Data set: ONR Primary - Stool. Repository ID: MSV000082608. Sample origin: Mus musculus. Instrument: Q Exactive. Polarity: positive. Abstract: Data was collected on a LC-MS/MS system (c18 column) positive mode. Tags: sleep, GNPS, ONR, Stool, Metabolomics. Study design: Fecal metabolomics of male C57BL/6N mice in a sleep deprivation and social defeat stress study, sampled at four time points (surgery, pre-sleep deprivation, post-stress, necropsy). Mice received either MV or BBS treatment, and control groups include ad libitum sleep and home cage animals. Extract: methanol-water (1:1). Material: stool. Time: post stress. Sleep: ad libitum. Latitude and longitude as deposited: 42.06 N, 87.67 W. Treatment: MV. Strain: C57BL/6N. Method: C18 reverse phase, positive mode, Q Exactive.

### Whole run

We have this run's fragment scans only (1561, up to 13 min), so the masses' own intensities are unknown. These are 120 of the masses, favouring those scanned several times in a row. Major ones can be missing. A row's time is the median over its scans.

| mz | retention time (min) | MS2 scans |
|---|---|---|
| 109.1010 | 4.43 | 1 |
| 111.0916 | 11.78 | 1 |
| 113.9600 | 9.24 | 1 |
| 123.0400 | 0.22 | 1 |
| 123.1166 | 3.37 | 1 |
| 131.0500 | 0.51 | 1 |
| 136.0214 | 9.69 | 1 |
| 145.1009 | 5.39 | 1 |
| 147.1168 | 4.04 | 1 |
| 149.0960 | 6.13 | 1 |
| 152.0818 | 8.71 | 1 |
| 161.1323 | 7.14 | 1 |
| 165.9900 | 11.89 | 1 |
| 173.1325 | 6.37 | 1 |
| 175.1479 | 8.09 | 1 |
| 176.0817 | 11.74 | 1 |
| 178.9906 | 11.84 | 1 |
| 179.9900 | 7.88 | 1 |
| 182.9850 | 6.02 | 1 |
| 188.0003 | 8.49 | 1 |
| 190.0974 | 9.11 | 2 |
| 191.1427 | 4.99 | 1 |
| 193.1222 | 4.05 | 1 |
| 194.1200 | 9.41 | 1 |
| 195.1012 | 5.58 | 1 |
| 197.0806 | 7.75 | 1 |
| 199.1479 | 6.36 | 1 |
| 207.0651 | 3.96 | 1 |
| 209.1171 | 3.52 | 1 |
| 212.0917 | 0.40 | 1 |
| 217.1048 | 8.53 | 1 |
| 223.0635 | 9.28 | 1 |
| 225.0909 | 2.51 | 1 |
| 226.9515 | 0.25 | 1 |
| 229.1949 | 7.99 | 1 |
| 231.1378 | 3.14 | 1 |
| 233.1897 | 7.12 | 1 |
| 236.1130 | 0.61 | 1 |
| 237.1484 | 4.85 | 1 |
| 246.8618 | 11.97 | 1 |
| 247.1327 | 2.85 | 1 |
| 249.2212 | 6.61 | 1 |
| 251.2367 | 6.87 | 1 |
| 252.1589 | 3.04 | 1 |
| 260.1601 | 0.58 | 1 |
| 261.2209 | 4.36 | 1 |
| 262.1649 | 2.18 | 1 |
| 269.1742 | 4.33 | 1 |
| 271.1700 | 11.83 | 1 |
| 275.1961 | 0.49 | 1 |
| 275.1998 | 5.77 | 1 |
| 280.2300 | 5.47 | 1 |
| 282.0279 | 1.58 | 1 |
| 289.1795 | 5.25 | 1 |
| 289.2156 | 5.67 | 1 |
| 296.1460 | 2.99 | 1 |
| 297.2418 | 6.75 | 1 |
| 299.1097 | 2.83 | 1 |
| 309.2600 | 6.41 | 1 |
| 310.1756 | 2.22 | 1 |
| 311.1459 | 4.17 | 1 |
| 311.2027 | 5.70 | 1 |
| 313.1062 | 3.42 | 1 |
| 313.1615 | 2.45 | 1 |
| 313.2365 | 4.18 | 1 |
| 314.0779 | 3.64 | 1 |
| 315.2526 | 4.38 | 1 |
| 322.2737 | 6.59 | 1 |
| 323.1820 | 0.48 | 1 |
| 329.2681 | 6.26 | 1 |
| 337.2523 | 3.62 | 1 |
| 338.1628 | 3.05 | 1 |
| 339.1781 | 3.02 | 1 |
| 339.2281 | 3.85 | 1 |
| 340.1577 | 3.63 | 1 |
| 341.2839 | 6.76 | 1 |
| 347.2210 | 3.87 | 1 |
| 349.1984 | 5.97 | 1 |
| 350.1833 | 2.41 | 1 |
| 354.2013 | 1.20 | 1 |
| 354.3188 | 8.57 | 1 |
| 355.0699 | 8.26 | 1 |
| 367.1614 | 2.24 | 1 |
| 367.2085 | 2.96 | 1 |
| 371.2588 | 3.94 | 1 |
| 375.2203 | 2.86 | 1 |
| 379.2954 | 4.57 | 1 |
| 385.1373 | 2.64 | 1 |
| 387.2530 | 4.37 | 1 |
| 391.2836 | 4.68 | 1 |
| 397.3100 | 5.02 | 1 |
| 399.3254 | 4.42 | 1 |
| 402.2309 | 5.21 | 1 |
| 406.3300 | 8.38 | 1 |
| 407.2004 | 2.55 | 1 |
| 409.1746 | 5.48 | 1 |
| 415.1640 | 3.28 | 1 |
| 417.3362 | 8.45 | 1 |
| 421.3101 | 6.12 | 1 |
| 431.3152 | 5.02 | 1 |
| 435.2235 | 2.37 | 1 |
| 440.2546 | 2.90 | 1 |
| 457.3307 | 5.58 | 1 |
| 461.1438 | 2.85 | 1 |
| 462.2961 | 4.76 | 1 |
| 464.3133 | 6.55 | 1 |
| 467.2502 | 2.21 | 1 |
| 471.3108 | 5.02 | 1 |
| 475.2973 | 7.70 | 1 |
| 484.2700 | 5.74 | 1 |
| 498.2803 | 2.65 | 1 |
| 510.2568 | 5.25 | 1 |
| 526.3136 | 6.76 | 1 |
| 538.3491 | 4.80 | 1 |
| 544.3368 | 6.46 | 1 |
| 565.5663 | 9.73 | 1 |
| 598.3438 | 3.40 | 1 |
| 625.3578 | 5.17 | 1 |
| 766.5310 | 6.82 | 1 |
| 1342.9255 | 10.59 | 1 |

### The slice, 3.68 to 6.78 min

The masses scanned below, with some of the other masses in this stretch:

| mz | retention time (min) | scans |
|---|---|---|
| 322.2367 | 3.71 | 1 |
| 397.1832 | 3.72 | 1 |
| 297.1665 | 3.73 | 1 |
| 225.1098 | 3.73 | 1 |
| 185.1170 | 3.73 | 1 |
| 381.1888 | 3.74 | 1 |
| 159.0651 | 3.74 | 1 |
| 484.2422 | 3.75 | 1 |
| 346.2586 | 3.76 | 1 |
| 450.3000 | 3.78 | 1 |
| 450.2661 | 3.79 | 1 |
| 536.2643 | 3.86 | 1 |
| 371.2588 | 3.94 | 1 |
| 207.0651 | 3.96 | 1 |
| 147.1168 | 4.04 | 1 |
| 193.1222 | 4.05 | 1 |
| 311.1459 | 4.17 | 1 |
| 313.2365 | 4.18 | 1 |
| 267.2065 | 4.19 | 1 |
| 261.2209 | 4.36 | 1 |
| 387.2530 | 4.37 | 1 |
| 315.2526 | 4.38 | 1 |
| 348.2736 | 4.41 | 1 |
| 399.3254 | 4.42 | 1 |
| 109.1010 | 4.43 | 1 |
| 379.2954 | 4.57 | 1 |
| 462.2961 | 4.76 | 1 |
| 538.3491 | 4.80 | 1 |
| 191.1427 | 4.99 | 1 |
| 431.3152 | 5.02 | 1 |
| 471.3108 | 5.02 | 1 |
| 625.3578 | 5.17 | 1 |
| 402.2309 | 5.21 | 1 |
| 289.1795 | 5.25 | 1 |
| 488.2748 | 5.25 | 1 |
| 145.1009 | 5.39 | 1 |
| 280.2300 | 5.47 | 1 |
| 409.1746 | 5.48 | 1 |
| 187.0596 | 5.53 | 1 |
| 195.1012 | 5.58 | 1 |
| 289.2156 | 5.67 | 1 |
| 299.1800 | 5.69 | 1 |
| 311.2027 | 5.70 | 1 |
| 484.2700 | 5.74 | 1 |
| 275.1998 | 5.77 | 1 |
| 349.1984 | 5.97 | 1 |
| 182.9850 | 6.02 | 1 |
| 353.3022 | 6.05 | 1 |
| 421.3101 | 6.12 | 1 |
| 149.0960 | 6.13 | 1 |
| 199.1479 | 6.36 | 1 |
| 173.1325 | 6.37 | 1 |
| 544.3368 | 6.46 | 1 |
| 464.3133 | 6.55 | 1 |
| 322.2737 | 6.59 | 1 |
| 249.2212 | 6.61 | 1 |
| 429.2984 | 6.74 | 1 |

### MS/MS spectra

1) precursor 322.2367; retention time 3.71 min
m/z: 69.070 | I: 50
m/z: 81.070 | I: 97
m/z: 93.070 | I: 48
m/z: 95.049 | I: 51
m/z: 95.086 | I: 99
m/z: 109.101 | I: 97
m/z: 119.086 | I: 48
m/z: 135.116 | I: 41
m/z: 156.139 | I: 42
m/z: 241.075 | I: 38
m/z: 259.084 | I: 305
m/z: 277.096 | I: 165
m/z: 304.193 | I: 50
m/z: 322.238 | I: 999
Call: Ion formula C19H32NO3+; adduct and structure open. A better scan would help confirm this.
Peaks:
m/z 69.070 C5H9+
m/z 81.070 C6H9+
m/z 93.070 C7H9+
m/z 95.049 C6H7O+
m/z 95.086 C7H11+
m/z 109.101 C8H13+
m/z 119.086 C9H11+
m/z 135.116 C10H15+
m/z 156.139 C9H18NO+
m/z 322.238 C19H32NO3+ precursor

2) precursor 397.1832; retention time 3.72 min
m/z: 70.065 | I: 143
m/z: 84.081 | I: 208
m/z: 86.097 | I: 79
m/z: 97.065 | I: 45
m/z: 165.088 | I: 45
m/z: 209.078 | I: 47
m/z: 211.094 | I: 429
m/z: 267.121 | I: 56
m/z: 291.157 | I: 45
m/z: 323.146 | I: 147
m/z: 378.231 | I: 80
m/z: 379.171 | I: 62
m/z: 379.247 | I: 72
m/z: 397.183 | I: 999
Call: By mass alone: 97.065 C6H9O+, 86.097 C5H12N+, 84.081 C5H10N+, 70.065 C4H8N+.

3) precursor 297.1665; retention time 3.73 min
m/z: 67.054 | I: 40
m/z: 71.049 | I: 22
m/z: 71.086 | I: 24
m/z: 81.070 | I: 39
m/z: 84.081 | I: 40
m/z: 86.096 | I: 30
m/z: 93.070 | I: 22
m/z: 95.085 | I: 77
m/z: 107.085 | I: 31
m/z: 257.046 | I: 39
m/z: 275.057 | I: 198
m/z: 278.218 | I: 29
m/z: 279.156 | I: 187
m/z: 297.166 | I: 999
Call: Precursor loses H2O to 279.156. By mass alone: 107.085 C8H11+, 95.085 C7H11+, 93.070 C7H9+, 86.096 C5H12N+, 84.081 C5H10N+, 81.070 C6H9+, 71.086 C5H11+, 71.049 C4H7O+, 67.054 C5H7+.

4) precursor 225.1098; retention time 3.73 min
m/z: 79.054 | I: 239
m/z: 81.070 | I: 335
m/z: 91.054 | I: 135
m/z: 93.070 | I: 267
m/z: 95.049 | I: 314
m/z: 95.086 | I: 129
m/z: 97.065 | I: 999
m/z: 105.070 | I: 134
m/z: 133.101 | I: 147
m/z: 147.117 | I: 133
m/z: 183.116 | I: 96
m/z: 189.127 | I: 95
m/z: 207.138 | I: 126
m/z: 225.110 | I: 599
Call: Best ion formula, uncertain: C10H18NaO4+.
Chance of each structure for C10H18O4 [M+Na]+:
Sebacic acid, O=C(O)CCCCCCCCC(=O)O (12%)
something else (88%)
Peaks:
m/z 79.054 C6H7+
m/z 81.070 C6H9+
m/z 91.054 C7H7+
m/z 93.070 C7H9+
m/z 95.049 C6H7O+
m/z 95.086 C7H11+
m/z 97.065 C6H9O+
m/z 105.070 C8H9+
m/z 133.101 C10H13+
m/z 225.110 C10H18NaO4+ precursor

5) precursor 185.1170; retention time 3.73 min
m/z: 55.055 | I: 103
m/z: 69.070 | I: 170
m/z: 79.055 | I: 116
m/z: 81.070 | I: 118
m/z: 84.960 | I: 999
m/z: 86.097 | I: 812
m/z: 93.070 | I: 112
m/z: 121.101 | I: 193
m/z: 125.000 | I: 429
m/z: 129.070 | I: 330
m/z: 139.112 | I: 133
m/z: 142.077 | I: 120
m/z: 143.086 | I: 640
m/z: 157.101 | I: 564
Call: Precursor loses CH2O2 to 139.112, CH2O2 + H2O to 121.101. By mass alone: 139.112 C9H15O+, 121.101 C9H13+, 93.070 C7H9+, 81.070 C6H9+, 79.055 C6H7+, 69.070 C5H9+, 55.055 C4H7+.

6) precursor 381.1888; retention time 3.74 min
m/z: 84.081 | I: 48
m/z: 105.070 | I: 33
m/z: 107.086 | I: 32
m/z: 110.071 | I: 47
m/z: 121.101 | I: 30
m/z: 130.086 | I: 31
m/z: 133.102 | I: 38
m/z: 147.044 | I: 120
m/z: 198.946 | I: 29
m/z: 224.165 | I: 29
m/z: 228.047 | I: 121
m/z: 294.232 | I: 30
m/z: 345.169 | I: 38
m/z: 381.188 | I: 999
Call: Precursor loses 2 H2O to 345.169. By mass alone: 133.102 C10H13+, 130.086 C6H12NO2+, 121.101 C9H13+, 110.071 C5H8N3+, 107.086 C8H11+, 105.070 C8H9+, 84.081 C5H10N+.

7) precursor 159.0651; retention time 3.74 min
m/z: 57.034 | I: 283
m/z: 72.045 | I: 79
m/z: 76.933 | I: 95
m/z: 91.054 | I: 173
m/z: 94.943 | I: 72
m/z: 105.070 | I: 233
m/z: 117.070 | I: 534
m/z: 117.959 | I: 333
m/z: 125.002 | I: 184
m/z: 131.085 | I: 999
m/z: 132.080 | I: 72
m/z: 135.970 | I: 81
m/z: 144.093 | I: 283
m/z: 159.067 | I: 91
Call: Best ion formula, uncertain: C7H11O4+. A better scan would help confirm this.

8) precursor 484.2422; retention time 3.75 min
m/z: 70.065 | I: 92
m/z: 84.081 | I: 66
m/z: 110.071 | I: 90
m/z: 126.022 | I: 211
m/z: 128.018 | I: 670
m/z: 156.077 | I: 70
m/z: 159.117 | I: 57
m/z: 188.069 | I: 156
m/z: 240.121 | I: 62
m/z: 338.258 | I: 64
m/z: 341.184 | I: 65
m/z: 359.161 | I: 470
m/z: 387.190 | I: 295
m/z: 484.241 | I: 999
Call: By mass alone: 159.117 C12H15+, 156.077 C6H10N3O2+, 110.071 C5H8N3+, 84.081 C5H10N+, 70.065 C4H8N+.

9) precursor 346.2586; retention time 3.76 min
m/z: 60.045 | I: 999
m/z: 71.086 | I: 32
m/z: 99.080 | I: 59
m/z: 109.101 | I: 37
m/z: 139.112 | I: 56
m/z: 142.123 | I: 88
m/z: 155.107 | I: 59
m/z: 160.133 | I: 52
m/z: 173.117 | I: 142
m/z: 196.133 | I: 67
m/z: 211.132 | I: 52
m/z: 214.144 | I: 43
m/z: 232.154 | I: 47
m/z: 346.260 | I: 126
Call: Best ion formula, uncertain: C18H36NO5+. A better scan would help confirm this.
Peaks:
m/z 60.045 C2H6NO+
m/z 99.080 C6H11O+
m/z 139.112 C9H15O+
m/z 142.123 C8H16NO+
m/z 155.107 C9H15O2+
m/z 160.133 C8H18NO2+
m/z 173.117 C9H17O3+
m/z 214.144 C11H20NO3+
m/z 232.154 C11H22NO4+
m/z 346.260 C18H36NO5+ precursor

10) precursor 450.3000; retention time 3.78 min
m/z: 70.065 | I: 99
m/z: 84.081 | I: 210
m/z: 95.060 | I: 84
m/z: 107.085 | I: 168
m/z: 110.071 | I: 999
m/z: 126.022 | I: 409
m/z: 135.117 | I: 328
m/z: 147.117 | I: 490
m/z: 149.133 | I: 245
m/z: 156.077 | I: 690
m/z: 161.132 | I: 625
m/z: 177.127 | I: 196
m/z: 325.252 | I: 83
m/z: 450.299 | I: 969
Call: By mass alone: 161.132 C12H17+, 156.077 C6H10N3O2+, 149.133 C11H17+, 147.117 C11H15+, 135.117 C10H15+, 110.071 C5H8N3+, 107.085 C8H11+, 95.060 C5H7N2+, 84.081 C5H10N+, 70.065 C4H8N+.

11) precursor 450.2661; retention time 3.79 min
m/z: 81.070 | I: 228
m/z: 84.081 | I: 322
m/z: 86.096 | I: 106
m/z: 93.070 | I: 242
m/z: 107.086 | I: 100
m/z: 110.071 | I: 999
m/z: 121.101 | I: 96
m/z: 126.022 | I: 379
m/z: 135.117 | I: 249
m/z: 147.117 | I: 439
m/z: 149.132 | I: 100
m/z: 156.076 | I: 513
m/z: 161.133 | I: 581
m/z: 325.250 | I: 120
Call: By mass alone: 161.133 C12H17+, 156.076 C6H10N3O2+, 149.132 C11H17+, 147.117 C11H15+, 135.117 C10H15+, 121.101 C9H13+, 110.071 C5H8N3+, 107.086 C8H11+, 93.070 C7H9+, 86.096 C5H12N+, 84.081 C5H10N+, 81.070 C6H9+.

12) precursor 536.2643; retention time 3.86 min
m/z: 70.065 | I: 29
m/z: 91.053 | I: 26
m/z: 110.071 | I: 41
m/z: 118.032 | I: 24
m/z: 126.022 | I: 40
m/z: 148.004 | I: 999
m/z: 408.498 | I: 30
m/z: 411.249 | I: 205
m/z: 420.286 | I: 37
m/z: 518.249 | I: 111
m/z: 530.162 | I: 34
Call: [M+Na]+ of C26H43NO7S; a weak lead is CC(CCC(=O)NCCS(=O)(=O)O)C1CCC2C3C(O)CC4CC(O)CCC4(C)C3CC(=O)C12C or something close to it.
Peaks:
m/z 126.022 C2H8NO3S+
m/z 411.249 C24H36NaO4+

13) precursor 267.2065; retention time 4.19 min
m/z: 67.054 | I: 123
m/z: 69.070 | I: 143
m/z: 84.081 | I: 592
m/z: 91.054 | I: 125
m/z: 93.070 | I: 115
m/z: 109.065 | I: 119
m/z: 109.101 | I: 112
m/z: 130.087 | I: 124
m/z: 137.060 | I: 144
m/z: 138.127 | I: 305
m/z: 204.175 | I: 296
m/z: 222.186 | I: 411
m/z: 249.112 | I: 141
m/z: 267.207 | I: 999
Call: Ion C15H27N2O2+, likely [M+H]+ of C15H26N2O2; structure open.
Peaks:
m/z 67.054 C5H7+
m/z 69.070 C5H9+
m/z 84.081 C5H10N+
m/z 91.054 C7H7+
m/z 93.070 C7H9+
m/z 109.065 C7H9O+
m/z 109.101 C8H13+
m/z 130.087 C6H12NO2+
m/z 137.060 C8H9O2+
m/z 138.127 C9H16N+
m/z 204.175 C14H22N+
m/z 222.186 C14H24NO+
m/z 267.207 C15H27N2O2+ precursor

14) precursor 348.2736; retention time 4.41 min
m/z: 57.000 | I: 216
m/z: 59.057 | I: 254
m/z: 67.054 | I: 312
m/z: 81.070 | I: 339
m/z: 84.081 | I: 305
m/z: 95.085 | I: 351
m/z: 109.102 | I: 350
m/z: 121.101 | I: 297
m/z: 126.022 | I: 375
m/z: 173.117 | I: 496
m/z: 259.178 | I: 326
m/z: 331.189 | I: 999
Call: Best ion formula, uncertain: C18H38NO5+. A better scan would help confirm this.
Peaks:
m/z 67.054 C5H7+
m/z 81.070 C6H9+
m/z 84.081 C5H10N+
m/z 95.085 C7H11+
m/z 109.102 C8H13+
m/z 121.101 C9H13+
m/z 173.117 C9H17O3+

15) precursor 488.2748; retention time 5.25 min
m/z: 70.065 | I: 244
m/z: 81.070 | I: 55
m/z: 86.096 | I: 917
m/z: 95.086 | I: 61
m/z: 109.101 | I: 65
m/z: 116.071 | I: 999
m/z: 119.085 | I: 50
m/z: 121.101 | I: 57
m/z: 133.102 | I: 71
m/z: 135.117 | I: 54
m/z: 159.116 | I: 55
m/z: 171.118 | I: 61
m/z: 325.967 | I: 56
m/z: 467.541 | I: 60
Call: Ion C26H38N3O6+, likely [M+H]+ of C26H37N3O6; structure open.
Chance of each structure for C26H37N3O6 [M+H]+:
CCC(C)C(NC(=O)C(=O)Cc1ccccc1)C(=O)NC(C(=O)N1CCCC1C(=O)O)C(C)CC (in silico) (9%)
CCC(C)C(NC(=O)C(CC(C)C)NC(=O)C(=O)Cc1ccccc1)C(=O)N1CCCC1C(=O)O (in silico) (3%)
something else (88%)
Peaks:
m/z 70.065 C4H8N+
m/z 81.070 C6H9+
m/z 86.096 C5H12N+
m/z 95.086 C7H11+
m/z 109.101 C8H13+
m/z 116.071 C5H10NO2+
m/z 119.085 C9H11+
m/z 121.101 C9H13+
m/z 133.102 C10H13+
m/z 135.117 C10H15+
m/z 159.116 C12H15+
m/z 171.118 C13H15+

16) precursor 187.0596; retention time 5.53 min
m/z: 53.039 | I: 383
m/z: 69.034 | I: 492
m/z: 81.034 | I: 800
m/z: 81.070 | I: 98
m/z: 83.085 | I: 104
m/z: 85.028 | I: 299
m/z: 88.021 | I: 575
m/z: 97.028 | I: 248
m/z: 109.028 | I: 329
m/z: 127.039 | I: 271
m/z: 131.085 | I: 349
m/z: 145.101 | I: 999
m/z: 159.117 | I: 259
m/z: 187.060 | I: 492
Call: Best ion formula, uncertain: C8H11O5+.
Chance of each structure for C8H12O6 [M+H-H2O]+:
CC(=O)OC1C2OCC(O2)C(O)C1O (9%)
CC(=O)OC1C(O)C2COC(O2)C1O (9%)
something else (82%)
Peaks:
m/z 53.039 C4H5+
m/z 69.034 C4H5O+
m/z 81.034 C5H5O+
m/z 81.070 C6H9+
m/z 85.028 C4H5O2+
m/z 97.028 C5H5O2+
m/z 109.028 C6H5O2+
m/z 127.039 C6H7O3+
m/z 187.060 C8H11O5+ precursor

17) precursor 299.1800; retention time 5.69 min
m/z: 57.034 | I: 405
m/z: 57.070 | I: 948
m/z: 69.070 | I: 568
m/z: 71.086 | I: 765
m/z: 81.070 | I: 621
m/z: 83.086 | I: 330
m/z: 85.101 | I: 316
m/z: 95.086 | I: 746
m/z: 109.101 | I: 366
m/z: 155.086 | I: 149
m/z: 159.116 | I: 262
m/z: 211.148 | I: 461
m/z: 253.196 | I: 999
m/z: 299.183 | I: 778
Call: By mass alone: 155.086 C12H11+, 109.101 C8H13+, 95.086 C7H11+, 85.101 C6H13+, 83.086 C6H11+, 81.070 C6H9+, 71.086 C5H11+, 69.070 C5H9+, 57.070 C4H9+, 57.034 C3H5O+.

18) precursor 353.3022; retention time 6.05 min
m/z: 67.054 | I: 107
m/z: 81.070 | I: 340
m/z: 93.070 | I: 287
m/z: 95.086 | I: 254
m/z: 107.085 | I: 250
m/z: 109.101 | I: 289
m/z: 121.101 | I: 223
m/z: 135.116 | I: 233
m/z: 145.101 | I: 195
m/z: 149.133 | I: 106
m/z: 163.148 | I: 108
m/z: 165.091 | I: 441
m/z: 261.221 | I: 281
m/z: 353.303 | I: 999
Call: By mass alone: 149.133 C11H17+, 145.101 C11H13+, 135.116 C10H15+, 121.101 C9H13+, 109.101 C8H13+, 107.085 C8H11+, 95.086 C7H11+, 93.070 C7H9+, 81.070 C6H9+, 67.054 C5H7+.

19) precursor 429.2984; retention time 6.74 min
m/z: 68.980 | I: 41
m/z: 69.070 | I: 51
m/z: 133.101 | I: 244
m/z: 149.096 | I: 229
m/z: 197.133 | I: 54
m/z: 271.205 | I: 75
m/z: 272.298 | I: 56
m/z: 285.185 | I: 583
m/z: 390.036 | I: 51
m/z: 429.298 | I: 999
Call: Ion C27H41O4+, likely [M+H]+ of C27H40O4; structure open. A better scan would help confirm this.
Peaks:
m/z 69.070 C5H9+
m/z 133.101 C10H13+
m/z 149.096 C10H13O+
m/z 197.133 C15H17+
m/z 271.205 C19H27O+
m/z 285.185 C19H25O2+
m/z 429.298 C27H41O4+ precursor

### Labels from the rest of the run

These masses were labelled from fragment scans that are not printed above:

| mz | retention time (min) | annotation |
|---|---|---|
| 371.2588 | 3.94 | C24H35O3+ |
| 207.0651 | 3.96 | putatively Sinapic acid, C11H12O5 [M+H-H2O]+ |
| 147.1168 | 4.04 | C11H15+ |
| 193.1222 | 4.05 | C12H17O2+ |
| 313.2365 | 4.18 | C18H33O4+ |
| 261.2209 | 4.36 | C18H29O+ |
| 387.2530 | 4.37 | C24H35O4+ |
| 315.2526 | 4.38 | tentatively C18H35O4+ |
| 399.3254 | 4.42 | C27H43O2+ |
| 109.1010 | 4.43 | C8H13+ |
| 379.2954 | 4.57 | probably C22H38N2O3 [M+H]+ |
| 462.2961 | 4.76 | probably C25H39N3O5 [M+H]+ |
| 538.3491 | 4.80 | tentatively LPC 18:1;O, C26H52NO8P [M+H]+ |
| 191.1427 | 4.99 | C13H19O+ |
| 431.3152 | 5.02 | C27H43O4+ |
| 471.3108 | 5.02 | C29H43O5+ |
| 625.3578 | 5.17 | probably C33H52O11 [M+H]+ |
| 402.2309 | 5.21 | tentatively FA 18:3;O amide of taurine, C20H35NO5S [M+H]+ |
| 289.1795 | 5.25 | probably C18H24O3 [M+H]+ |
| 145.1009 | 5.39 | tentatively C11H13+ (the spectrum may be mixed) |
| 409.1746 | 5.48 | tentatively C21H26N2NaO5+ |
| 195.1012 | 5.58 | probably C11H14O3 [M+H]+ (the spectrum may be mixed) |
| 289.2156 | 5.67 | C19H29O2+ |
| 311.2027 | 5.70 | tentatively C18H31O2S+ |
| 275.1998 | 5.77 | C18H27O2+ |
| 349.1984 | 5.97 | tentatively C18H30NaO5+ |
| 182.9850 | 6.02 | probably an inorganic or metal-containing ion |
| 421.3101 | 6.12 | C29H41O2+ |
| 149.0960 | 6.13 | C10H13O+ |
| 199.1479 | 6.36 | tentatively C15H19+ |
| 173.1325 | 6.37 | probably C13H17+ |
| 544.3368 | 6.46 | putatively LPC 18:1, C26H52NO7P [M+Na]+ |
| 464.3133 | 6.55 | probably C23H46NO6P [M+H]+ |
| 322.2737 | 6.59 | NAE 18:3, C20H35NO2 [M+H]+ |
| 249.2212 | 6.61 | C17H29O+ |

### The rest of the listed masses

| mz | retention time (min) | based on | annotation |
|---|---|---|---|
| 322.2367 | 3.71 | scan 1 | probably C19H32NO3+ |
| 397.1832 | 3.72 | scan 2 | unknown |
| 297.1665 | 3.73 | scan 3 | unknown |
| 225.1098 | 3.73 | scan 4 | tentatively C10H18NaO4+ |
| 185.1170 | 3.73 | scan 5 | unknown |
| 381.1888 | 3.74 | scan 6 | unknown |
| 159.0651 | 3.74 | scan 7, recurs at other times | tentatively C7H11O4+ (perhaps background, or a peak's tail) |
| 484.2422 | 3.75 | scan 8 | unknown |
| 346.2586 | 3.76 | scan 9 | tentatively C18H36NO5+ |
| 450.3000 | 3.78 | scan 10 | unknown |
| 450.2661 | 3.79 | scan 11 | unknown |
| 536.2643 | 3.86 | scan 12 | tentatively CC(CCC(=O)NCCS(=O)(=O)O)C1CCC2C3C(O)CC4CC(O)CCC4(C)C3CC(=O)C12C or an isomer, C26H43NO7S [M+Na]+ |
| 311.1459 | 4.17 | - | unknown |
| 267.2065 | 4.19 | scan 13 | probably C15H26N2O2 [M+H]+ |
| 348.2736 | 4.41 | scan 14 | tentatively C18H38NO5+ |
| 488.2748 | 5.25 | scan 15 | probably C26H37N3O6 [M+H]+ |
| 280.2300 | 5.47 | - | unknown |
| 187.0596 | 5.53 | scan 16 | tentatively C8H11O5+ |
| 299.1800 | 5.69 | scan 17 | unknown |
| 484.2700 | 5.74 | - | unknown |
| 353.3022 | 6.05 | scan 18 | unknown |
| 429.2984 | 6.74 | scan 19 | probably C27H40O4 [M+H]+ |